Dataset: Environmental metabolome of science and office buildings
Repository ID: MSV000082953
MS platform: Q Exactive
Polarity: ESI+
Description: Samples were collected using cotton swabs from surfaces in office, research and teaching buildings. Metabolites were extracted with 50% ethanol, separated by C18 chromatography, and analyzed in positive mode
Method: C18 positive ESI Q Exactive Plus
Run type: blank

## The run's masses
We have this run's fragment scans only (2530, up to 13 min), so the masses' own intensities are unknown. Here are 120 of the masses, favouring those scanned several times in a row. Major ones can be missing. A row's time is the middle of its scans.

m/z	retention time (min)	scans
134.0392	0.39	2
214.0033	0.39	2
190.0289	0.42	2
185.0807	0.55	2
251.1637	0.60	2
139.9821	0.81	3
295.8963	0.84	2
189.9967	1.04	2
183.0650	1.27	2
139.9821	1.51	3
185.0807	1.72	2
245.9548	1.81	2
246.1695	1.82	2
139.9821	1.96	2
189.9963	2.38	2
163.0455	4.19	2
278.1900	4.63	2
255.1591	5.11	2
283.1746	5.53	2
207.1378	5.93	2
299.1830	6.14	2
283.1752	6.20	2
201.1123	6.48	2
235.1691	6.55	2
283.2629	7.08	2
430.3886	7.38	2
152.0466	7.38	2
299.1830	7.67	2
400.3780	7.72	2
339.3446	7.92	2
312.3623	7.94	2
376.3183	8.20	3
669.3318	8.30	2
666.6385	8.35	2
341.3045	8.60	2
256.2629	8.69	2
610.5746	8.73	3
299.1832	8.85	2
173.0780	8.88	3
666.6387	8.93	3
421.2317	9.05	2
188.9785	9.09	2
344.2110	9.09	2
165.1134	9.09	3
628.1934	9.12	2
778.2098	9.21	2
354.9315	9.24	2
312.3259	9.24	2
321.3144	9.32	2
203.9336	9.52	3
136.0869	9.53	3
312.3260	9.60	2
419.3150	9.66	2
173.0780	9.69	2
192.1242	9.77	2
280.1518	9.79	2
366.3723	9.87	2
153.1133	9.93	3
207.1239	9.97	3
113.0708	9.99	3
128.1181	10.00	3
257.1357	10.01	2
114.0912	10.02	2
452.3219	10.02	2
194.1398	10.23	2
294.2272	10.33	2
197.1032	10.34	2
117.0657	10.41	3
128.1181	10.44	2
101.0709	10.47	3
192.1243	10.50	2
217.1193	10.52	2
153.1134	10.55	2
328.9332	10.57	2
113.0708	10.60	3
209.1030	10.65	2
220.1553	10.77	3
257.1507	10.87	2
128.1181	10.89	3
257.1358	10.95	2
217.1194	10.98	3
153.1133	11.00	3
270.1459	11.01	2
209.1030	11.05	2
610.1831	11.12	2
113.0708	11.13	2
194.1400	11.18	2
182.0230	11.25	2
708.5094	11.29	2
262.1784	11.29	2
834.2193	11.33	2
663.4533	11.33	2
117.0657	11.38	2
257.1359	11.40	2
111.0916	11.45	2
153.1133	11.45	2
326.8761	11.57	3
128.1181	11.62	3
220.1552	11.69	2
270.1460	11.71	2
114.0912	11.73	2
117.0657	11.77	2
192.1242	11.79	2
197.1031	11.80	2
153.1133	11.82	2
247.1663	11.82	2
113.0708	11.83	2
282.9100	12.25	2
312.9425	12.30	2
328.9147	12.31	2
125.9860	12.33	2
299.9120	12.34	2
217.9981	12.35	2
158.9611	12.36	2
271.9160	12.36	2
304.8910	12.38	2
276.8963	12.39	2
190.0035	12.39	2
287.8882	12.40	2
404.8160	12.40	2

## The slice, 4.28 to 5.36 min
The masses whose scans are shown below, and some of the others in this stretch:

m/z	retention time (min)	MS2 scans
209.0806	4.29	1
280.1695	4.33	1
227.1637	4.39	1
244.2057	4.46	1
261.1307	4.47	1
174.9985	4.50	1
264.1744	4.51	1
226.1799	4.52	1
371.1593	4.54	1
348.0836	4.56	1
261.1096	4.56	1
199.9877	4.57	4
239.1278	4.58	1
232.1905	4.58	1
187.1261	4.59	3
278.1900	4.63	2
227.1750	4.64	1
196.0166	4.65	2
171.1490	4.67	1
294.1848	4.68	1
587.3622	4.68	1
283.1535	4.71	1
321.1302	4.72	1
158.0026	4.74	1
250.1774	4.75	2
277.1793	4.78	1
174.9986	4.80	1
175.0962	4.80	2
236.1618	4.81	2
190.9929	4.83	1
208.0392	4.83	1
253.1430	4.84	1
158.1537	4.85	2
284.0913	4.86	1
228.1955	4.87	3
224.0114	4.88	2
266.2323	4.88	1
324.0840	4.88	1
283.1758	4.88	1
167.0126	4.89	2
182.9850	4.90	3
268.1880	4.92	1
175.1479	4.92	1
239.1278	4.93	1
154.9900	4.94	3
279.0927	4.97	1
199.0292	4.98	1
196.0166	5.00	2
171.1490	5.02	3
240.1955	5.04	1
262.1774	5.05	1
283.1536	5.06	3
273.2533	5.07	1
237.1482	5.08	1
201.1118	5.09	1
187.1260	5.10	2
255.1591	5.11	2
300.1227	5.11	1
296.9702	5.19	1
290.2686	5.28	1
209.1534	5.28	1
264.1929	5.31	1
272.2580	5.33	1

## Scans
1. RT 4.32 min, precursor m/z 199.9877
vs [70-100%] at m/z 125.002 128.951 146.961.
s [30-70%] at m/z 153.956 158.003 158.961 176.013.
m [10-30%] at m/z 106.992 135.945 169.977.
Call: Likely iron adduct ion: FeC5H8N2O3+.

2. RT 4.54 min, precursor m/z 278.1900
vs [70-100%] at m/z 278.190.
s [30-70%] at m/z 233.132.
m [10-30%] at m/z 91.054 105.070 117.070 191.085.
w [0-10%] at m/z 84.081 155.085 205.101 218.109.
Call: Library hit: Amitriptyline; C20H23N; [M+H]+; c12ccccc1CCc1ccccc1C2=CCCN(C)C. (Benzenoids > Dibenzocycloheptenes).
Annotated peaks: 84.081 = C5H10N+ | 91.054 = C7H7+ benzyl/tropylium | 105.070 = C8H9+ | 117.070 = C9H9+ | 155.085 = C12H11+ | 191.085 = C15H11+ loss of C5H13N | 205.101 = C16H13+ (*C=C1c2ccccc2CCc2ccccc21) | 218.109 = C17H14+• | 233.132 = C18H17+ loss of C2H7N | 278.190 = C20H24N+ precursor

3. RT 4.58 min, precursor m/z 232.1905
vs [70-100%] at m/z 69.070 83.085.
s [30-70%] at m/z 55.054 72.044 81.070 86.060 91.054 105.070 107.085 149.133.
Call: Ion formula C12H26NO3+; adduct and structure open.
Annotated peaks: 55.054 = C4H7+ | 69.070 = C5H9+ | 72.044 = C3H6NO+ | 81.070 = C6H9+ | 83.085 = C6H11+ | 86.060 = C4H8NO+ | 91.054 = C7H7+ | 105.070 = C8H9+ | 107.085 = C8H11+ | 149.133 = C11H17+

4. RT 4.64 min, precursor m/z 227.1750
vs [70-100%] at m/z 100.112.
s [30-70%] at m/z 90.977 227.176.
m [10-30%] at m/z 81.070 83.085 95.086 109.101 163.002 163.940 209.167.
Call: Tentative composition C12H23N2O2+.
Annotated peaks: 81.070 = C6H9+ | 83.085 = C6H11+ | 95.086 = C7H11+ | 100.112 = C6H14N+ | 109.101 = C8H13+ | 227.176 = C12H23N2O2+ precursor

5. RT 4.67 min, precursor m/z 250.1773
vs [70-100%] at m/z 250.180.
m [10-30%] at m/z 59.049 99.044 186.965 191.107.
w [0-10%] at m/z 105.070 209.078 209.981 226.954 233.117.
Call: Likely formula C13H25NO2 ([M+Na]+, ion C13H25NNaO2+). This ion alone may not settle the call.
Annotated peaks: 59.049 = C3H7O+ | 99.044 = C5H7O2+ | 105.070 = C8H9+ | 250.180 = C13H25NNaO2+ precursor

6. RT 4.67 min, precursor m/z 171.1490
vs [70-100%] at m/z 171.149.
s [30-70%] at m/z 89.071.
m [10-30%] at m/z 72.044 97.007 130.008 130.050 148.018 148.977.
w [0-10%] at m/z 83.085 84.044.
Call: Tentatively 3-Cyclohexyl-1,1-dimethylurea, CN(C)C(=O)NC1CCCCC1 or a related isomer (C9H18N2O, [M+H]+).
Candidates for C9H18N2O [M+H]+, with the chance of each: 3-Cyclohexyl-1,1-dimethylurea, CN(C)C(=O)NC1CCCCC1, p=0.48 | not listed, p=0.52
Annotated peaks: 72.044 = C3H6NO+ loss of C6H13N | 83.085 = C6H11+ loss of C3H8N2O | 84.044 = C4H6NO+ loss of C5H13N | 89.071 = C3H9N2O+ loss of C6H10 | 171.149 = C9H19N2O+ precursor

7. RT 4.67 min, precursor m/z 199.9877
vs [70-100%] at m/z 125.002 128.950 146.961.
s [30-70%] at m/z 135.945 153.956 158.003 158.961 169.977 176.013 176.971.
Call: Likely iron adduct ion: FeC5H8N2O3+.

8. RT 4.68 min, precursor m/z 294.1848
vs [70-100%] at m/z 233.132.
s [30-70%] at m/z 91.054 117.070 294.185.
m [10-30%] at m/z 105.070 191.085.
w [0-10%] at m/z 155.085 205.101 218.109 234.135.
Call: Ion formula C20H24NO+; adduct and structure open. Likely class: Dibenzocycloheptenes.
Annotated peaks: 91.054 = C7H7+ | 105.070 = C8H9+ | 117.070 = C9H9+ | 155.085 = C12H11+ | 191.085 = C15H11+ | 205.101 = C16H13+ loss of C4H11NO | 233.132 = C18H17+ loss of C2H7NO | 294.185 = C20H24NO+ precursor

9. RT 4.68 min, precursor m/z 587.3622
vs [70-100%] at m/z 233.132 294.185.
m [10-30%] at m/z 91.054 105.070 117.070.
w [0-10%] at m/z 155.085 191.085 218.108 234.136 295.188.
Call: Ion formula C40H47N2O2+; adduct and structure open. Likely class: Dibenzocycloheptenes.
Annotated peaks: 91.054 = C7H7+ | 105.070 = C8H9+ | 117.070 = C9H9+ | 155.085 = C12H11+ | 191.085 = C15H11+ | 233.132 = C18H17+ | 294.185 = C20H24NO+

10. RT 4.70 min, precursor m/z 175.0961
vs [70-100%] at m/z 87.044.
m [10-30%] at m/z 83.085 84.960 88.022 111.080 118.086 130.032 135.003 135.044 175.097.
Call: Likely formula C8H14O4 ([M+H]+, ion C8H15O4+).
Annotated peaks: 83.085 = C6H11+ loss of C2H4O4 | 87.044 = C4H7O2+ loss of C4H8O2 | 111.080 = C7H11O+ loss of CH2O2 + H2O | 175.097 = C8H15O4+ precursor

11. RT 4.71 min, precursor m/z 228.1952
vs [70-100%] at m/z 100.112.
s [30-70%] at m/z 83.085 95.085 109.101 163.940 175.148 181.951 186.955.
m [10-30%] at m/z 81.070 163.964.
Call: Likely formula C13H25NO2 ([M+H]+, ion C13H26NO2+).
Annotated peaks: 81.070 = C6H9+ | 83.085 = C6H11+ | 95.085 = C7H11+ | 100.112 = C6H14N+ | 109.101 = C8H13+ | 175.148 = C13H19+ loss of 2 H2O + NH3

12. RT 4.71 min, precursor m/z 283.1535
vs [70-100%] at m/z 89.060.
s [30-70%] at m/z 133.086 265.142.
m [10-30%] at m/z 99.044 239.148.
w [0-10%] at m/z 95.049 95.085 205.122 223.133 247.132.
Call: Likely formula C15H22O5 ([M+H]+, ion C15H23O5+). This scan alone may not settle the call.
Annotated peaks: 89.060 = C4H9O2+ | 95.049 = C6H7O+ | 95.085 = C7H11+ | 99.044 = C5H7O2+ | 133.086 = C6H13O3+ | 205.122 = C13H17O2+ loss of C2H6O3 | 223.133 = C13H19O3+ loss of C2H4O2 | 247.132 = C15H19O3+ loss of 2 H2O | 265.142 = C15H21O4+ loss of H2O

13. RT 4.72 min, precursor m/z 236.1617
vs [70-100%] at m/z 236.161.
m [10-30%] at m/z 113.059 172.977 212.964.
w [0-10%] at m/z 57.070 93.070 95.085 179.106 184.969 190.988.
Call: Ion formula C12H23NNaO2+; adduct and structure open. This ion alone may not settle the call.

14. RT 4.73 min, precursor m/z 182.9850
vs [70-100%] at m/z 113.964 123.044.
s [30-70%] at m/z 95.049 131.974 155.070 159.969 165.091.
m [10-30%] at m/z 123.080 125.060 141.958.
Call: Likely iron adduct ion: FeC5H7N2O2+. This scan alone may not settle the call.

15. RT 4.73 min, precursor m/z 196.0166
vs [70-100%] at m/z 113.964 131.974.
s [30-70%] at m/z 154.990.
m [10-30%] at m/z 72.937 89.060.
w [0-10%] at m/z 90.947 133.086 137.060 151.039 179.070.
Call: Likely iron adduct ion: FeC6H10N3O+.

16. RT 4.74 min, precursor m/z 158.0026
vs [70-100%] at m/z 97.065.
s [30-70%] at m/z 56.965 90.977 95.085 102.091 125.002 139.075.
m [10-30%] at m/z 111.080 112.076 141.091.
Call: Likely iron adduct ion: FeC5H10O2+. This scan alone may not settle the call.

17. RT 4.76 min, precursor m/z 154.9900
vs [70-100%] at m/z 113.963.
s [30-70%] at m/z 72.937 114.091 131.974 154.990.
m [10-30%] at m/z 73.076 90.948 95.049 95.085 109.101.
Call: Likely iron adduct ion: FeC4H7N2O+.

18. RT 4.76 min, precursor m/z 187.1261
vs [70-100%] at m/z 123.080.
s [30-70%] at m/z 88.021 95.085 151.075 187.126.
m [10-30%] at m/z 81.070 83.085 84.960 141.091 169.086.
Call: Tentative composition C9H19N2S+.

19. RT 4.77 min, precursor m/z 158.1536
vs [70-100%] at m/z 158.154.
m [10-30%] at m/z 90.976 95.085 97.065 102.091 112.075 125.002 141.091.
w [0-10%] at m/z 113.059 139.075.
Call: Likely formula C9H19NO ([M+H]+, ion C9H20NO+).

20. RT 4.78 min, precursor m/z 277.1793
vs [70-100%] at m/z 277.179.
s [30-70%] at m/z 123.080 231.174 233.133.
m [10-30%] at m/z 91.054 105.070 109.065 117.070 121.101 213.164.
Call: Tentatively 13-Keto-8(14)-Podocarpen-18-oic acid, CC1(C(=O)O)CCCC2(C)C3CCC(=O)C=C3CCC12 (C17H24O3, [M+H]+).
Candidates for C17H24O3 [M+H]+, with the chance of each: 13-Keto-8(14)-Podocarpen-18-oic acid, CC1(C(=O)O)CCCC2(C)C3CCC(=O)C=C3CCC12, p=0.56 | not listed, p=0.44
Annotated peaks: 91.054 = C7H7+ | 105.070 = C8H9+ | 109.065 = C7H9O+ | 117.070 = C9H9+ | 121.101 = C9H13+ | 123.080 = C8H11O+ | 213.164 = C16H21+ loss of CH2O2 + H2O | 231.174 = C16H23O+ loss of CH2O2 | 277.179 = C17H25O3+ precursor

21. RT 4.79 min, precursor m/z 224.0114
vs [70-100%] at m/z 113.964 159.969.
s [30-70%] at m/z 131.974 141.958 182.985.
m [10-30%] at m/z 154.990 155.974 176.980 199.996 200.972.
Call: Likely iron adduct ion: FeC7H10N3O2+.

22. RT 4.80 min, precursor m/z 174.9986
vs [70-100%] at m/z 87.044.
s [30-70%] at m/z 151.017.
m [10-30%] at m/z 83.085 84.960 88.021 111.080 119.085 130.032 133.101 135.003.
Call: Not annotated.

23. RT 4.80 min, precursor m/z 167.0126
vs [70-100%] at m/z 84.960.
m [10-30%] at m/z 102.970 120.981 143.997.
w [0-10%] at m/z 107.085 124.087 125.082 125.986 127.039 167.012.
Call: Reads as inorganic or metal-containing ion.

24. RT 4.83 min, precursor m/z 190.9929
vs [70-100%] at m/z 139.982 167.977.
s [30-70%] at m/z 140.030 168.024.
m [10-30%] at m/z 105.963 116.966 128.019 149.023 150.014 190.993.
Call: Reads as inorganic or metal-containing ion.

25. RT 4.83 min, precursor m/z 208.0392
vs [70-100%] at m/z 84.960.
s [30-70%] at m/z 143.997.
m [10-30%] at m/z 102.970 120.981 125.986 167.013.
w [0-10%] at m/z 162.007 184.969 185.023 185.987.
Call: Likely calcium adduct ion: CaC7H10N3O2+.

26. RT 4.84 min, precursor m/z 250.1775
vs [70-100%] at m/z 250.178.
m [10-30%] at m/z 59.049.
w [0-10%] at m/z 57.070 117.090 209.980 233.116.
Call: Tentatively 13-aminotridec-8-enoic acid, NCCCCC=CCCCCCCC(=O)O or a related isomer (C13H25NO2, [M+Na]+). Likely class: Fatty Acyls. This ion alone may not settle the call.
Annotated peaks: 57.070 = C4H9+ | 59.049 = C3H7O+ | 117.090 = C6H13O2+ | 250.178 = C13H25NNaO2+ precursor

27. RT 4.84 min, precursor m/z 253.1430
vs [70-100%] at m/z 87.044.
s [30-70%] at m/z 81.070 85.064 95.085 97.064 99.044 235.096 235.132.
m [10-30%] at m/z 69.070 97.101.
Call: Likely formula C14H20O4 ([M+H]+, ion C14H21O4+).
Annotated peaks: 69.070 = C5H9+ | 81.070 = C6H9+ | 85.064 = C5H9O+ | 87.044 = C4H7O2+ | 95.085 = C7H11+ | 97.064 = C6H9O+ | 97.101 = C7H13+ | 99.044 = C5H7O2+ | 235.132 = C14H19O3+ loss of H2O

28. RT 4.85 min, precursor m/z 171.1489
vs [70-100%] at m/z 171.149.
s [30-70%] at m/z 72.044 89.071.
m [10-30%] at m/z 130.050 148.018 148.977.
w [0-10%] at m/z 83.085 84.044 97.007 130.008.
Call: Tentatively 3-Cyclohexyl-1,1-dimethylurea, CN(C)C(=O)NC1CCCCC1 or a related isomer (C9H18N2O, [M+H]+).
Candidates for C9H18N2O [M+H]+, with the chance of each: 3-Cyclohexyl-1,1-dimethylurea, CN(C)C(=O)NC1CCCCC1, p=0.47 | not listed, p=0.53
Annotated peaks: 72.044 = C3H6NO+ loss of C6H13N | 83.085 = C6H11+ loss of C3H8N2O | 84.044 = C4H6NO+ loss of C5H13N | 89.071 = C3H9N2O+ loss of C6H10 | 171.149 = C9H19N2O+ precursor

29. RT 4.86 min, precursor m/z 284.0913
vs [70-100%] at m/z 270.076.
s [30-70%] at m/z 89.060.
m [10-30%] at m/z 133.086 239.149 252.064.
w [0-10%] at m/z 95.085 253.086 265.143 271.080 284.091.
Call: Likely formula C16H13NO4 ([M+H]+, ion C16H14NO4+).
Annotated peaks: 252.064 = C15H10NO3+ loss of CH4O | 270.076 = C15H12NO4+ loss of CH2 | 284.091 = C16H14NO4+ precursor

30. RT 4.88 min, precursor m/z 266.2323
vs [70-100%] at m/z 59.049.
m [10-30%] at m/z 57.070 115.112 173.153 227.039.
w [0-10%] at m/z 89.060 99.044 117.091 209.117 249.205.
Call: Likely formula C13H28O4 ([M+NH4]+, ion C13H32NO4+). Likely class: Organooxygen compounds.
Candidates for C13H28O4 [M+NH4]+, with the chance of each: 3-[3-(3-butoxypropoxy)propoxy]propan-1-ol, CCCCOCCCOCCCOCCCO, p=0.22 | Tri(propylene glycol) butyl ether, CCCCOCC(C)OCC(C)OCC(C)O, p=0.03 | CCCCOCCCOCCCOCCOC (in silico), p=0.03 | not listed, p=0.72
Annotated peaks: 57.070 = C4H9+ | 59.049 = C3H7O+ | 89.060 = C4H9O2+ | 99.044 = C5H7O2+ | 115.112 = C7H15O+ | 117.091 = C6H13O2+ | 173.153 = C10H21O2+ | 249.205 = C13H29O4+ loss of NH3

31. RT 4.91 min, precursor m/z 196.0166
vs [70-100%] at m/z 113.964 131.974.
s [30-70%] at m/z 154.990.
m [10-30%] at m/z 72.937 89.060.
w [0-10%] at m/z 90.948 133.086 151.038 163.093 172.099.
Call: Likely iron adduct ion: FeC6H10N3O+.

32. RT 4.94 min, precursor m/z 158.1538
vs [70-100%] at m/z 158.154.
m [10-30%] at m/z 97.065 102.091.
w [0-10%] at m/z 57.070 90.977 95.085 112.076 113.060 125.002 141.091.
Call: Likely formula C9H19NO ([M+H]+, ion C9H20NO+).
Annotated peaks: 57.070 = C4H9+ | 95.085 = C7H11+ | 102.091 = C5H12NO+ loss of C4H8 | 158.154 = C9H20NO+ precursor

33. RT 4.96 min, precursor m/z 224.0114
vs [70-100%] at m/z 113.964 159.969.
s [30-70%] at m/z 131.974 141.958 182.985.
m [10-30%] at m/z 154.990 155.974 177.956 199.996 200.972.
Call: Likely iron adduct ion: FeC7H10N3O2+.

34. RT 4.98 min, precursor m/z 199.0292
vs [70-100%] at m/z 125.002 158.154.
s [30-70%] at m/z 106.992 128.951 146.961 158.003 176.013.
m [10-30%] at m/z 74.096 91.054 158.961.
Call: Likely iron adduct ion: FeC7H13NO2+. This scan alone may not settle the call.

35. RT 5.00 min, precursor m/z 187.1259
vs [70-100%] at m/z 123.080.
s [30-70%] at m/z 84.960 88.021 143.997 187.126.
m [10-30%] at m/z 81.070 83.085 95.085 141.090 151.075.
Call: Tentative composition C9H19N2S+. Some main peaks are unassigned, so the spectrum may be mixed.

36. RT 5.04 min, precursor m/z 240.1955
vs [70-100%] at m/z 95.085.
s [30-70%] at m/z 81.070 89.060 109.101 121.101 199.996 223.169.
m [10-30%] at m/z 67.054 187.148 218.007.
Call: Ion formula C14H26NO2+; adduct and structure open.
Annotated peaks: 67.054 = C5H7+ | 81.070 = C6H9+ | 95.085 = C7H11+ | 109.101 = C8H13+ | 121.101 = C9H13+ | 187.148 = C14H19+ loss of 2 H2O + NH3 | 223.169 = C14H23O2+ loss of NH3

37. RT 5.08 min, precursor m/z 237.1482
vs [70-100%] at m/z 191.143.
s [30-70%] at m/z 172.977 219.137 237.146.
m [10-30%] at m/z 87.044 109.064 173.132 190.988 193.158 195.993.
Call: Likely formula C14H20O3 ([M+H]+, ion C14H21O3+).
Annotated peaks: 87.044 = C4H7O2+ | 109.064 = C7H9O+ | 173.132 = C13H17+ loss of CH2O2 + H2O | 191.143 = C13H19O+ loss of CH2O2 | 193.158 = C13H21O+ loss of CO2 | 219.137 = C14H19O2+ loss of H2O | 237.146 = C14H21O3+ precursor

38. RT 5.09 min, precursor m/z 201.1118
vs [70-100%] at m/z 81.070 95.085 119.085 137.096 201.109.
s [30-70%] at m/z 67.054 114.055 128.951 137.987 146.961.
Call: Likely formula C10H16O4 ([M+H]+, ion C10H17O4+).
Annotated peaks: 67.054 = C5H7+ | 81.070 = C6H9+ | 95.085 = C7H11+ | 119.085 = C9H11+ | 137.096 = C9H13O+ loss of CH2O2 + H2O

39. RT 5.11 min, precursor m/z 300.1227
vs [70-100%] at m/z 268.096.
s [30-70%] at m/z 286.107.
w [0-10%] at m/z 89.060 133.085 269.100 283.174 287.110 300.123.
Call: Likely formula C17H17NO4 ([M+H]+, ion C17H18NO4+). Likely class: Coumarins and derivatives.
Candidates for C17H17NO4 [M+H]+, with the chance of each: COC(=O)c1cc2cc3c4c(c2oc1=O)CCCN4CCC3 (in silico), p=0.20 | not listed, p=0.80
Annotated peaks: 268.096 = C16H14NO3+ loss of CH4O | 286.107 = C16H16NO4+ loss of CH2 | 300.123 = C17H18NO4+ precursor

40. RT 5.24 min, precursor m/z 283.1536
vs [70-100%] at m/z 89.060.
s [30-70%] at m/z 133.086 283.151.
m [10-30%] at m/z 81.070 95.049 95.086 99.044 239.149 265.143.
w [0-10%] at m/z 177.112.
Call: Likely formula C15H22O5 ([M+H]+, ion C15H23O5+).
Annotated peaks: 81.070 = C6H9+ | 89.060 = C4H9O2+ | 95.049 = C6H7O+ | 95.086 = C7H11+ | 99.044 = C5H7O2+ | 133.086 = C6H13O3+ | 177.112 = C8H17O4+ | 265.143 = C15H21O4+ loss of H2O | 283.151 = C15H23O5+ precursor

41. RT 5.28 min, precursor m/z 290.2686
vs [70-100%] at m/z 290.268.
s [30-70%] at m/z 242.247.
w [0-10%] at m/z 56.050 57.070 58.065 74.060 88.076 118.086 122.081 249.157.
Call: Ion formula C16H36NO3+; adduct and structure open. Likely class: Organonitrogen compounds.
Annotated peaks: 56.050 = C3H6N+ | 57.070 = C4H9+ | 58.065 = C3H8N+ | 74.060 = C3H8NO+ | 88.076 = C4H10NO+ | 118.086 = C5H12NO2+ | 122.081 = C4H12NO3+ | 242.247 = C15H32NO+ loss of CH4O2 | 290.268 = C16H36NO3+ precursor

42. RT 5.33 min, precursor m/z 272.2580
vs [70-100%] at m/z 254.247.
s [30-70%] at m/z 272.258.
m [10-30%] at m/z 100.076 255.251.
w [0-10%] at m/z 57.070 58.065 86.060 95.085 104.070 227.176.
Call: Likely formula C16H33NO2 ([M+H]+, ion C16H34NO2+).
Candidates for C16H33NO2 [M+H]+, with the chance of each: CCCCCCCCCCCCN1CCOC(O)C1 (in silico), p=0.11 | not listed, p=0.89
Annotated peaks: 57.070 = C4H9+ | 58.065 = C3H8N+ | 86.060 = C4H8NO+ | 100.076 = C5H10NO+ | 104.070 = C4H10NO2+ | 254.247 = C16H32NO+ loss of H2O | 272.258 = C16H34NO2+ precursor

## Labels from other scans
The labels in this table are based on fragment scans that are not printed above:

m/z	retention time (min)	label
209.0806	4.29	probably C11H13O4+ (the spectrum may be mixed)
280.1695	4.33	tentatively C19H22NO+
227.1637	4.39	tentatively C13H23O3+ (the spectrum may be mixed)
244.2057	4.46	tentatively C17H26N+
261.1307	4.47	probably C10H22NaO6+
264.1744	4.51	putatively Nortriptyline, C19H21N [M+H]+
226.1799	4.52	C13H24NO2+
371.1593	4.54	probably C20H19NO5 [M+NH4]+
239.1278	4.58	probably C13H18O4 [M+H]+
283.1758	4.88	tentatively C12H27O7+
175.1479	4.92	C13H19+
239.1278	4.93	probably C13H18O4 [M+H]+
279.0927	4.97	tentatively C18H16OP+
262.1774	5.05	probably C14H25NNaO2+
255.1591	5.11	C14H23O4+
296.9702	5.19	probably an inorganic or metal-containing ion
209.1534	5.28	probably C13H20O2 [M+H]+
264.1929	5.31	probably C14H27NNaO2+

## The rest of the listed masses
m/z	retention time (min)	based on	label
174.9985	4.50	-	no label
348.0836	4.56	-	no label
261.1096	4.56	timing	probably [M+Na]+ of the molecule that gives 239.1278 (C13H18O4)
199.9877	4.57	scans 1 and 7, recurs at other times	probably an iron adduct ion (perhaps background, or a peak's tail)
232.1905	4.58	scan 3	C12H26NO3+
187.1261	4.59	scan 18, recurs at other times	tentatively C9H19N2S+ (perhaps background, or a peak's tail)
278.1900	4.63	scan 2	putatively Amitriptyline, C20H23N [M+H]+
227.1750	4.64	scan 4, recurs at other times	tentatively C12H23N2O2+ (perhaps background, or a peak's tail)
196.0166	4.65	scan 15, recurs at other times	probably an iron adduct ion (perhaps background, or a peak's tail)
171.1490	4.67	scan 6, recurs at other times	tentatively 3-Cyclohexyl-1,1-dimethylurea or an isomer, C9H18N2O [M+H]+ (perhaps background, or a peak's tail)
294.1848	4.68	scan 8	C20H24NO+
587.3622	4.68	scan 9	C40H47N2O2+
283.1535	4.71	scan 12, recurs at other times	probably C15H22O5 [M+H]+ (perhaps background, or a peak's tail)
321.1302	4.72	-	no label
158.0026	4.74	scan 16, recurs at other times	probably an iron adduct ion (perhaps background, or a peak's tail)
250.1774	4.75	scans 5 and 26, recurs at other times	tentatively 13-aminotridec-8-enoic acid or an isomer, C13H25NO2 [M+Na]+ (perhaps background, or a peak's tail)
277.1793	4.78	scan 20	tentatively 13-Keto-8(14)-Podocarpen-18-oic acid, C17H24O3 [M+H]+
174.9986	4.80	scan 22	no label
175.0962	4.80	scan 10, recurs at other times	probably C8H14O4 [M+H]+ (perhaps background, or a peak's tail)
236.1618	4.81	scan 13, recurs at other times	probably C12H23NNaO2+ (perhaps background, or a peak's tail)
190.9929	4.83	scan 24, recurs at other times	probably an inorganic or metal-containing ion (perhaps background, or a peak's tail)
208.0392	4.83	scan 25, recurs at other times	probably a calcium adduct ion (perhaps background, or a peak's tail)
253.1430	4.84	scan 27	probably C14H20O4 [M+H]+
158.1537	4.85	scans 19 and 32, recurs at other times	probably C9H19NO [M+H]+ (perhaps background, or a peak's tail)
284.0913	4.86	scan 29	probably C16H13NO4 [M+H]+
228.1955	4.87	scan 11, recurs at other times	probably C13H25NO2 [M+H]+ (perhaps background, or a peak's tail)
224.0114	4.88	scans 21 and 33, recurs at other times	probably an iron adduct ion (perhaps background, or a peak's tail)
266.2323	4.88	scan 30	probably C13H28O4 [M+NH4]+
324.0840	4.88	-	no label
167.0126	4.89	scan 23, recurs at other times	probably an inorganic or metal-containing ion (perhaps background, or a peak's tail)
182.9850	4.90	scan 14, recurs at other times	probably an iron adduct ion (perhaps background, or a peak's tail)
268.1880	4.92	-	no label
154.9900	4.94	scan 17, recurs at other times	probably an iron adduct ion (perhaps background, or a peak's tail)
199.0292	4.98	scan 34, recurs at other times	probably an iron adduct ion (perhaps background, or a peak's tail)
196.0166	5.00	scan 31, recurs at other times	probably an iron adduct ion (perhaps background, or a peak's tail)
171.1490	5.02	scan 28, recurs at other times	tentatively 3-Cyclohexyl-1,1-dimethylurea or an isomer, C9H18N2O [M+H]+ (perhaps background, or a peak's tail)
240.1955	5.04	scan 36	C14H26NO2+
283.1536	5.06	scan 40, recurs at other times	probably C15H22O5 [M+H]+ (perhaps background, or a peak's tail)
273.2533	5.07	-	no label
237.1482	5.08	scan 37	probably C14H20O3 [M+H]+
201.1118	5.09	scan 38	probably C10H16O4 [M+H]+
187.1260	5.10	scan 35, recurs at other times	tentatively C9H19N2S+ (the spectrum may be mixed) (perhaps background, or a peak's tail)
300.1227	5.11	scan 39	probably C17H17NO4 [M+H]+
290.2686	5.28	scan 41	C16H36NO3+
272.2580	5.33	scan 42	probably C16H33NO2 [M+H]+

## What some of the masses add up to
- At 4.58 min, 2 masses probably come from one molecule, C13H18O4: 239.1278 [M+H]+ and 261.1096 [M+Na]+.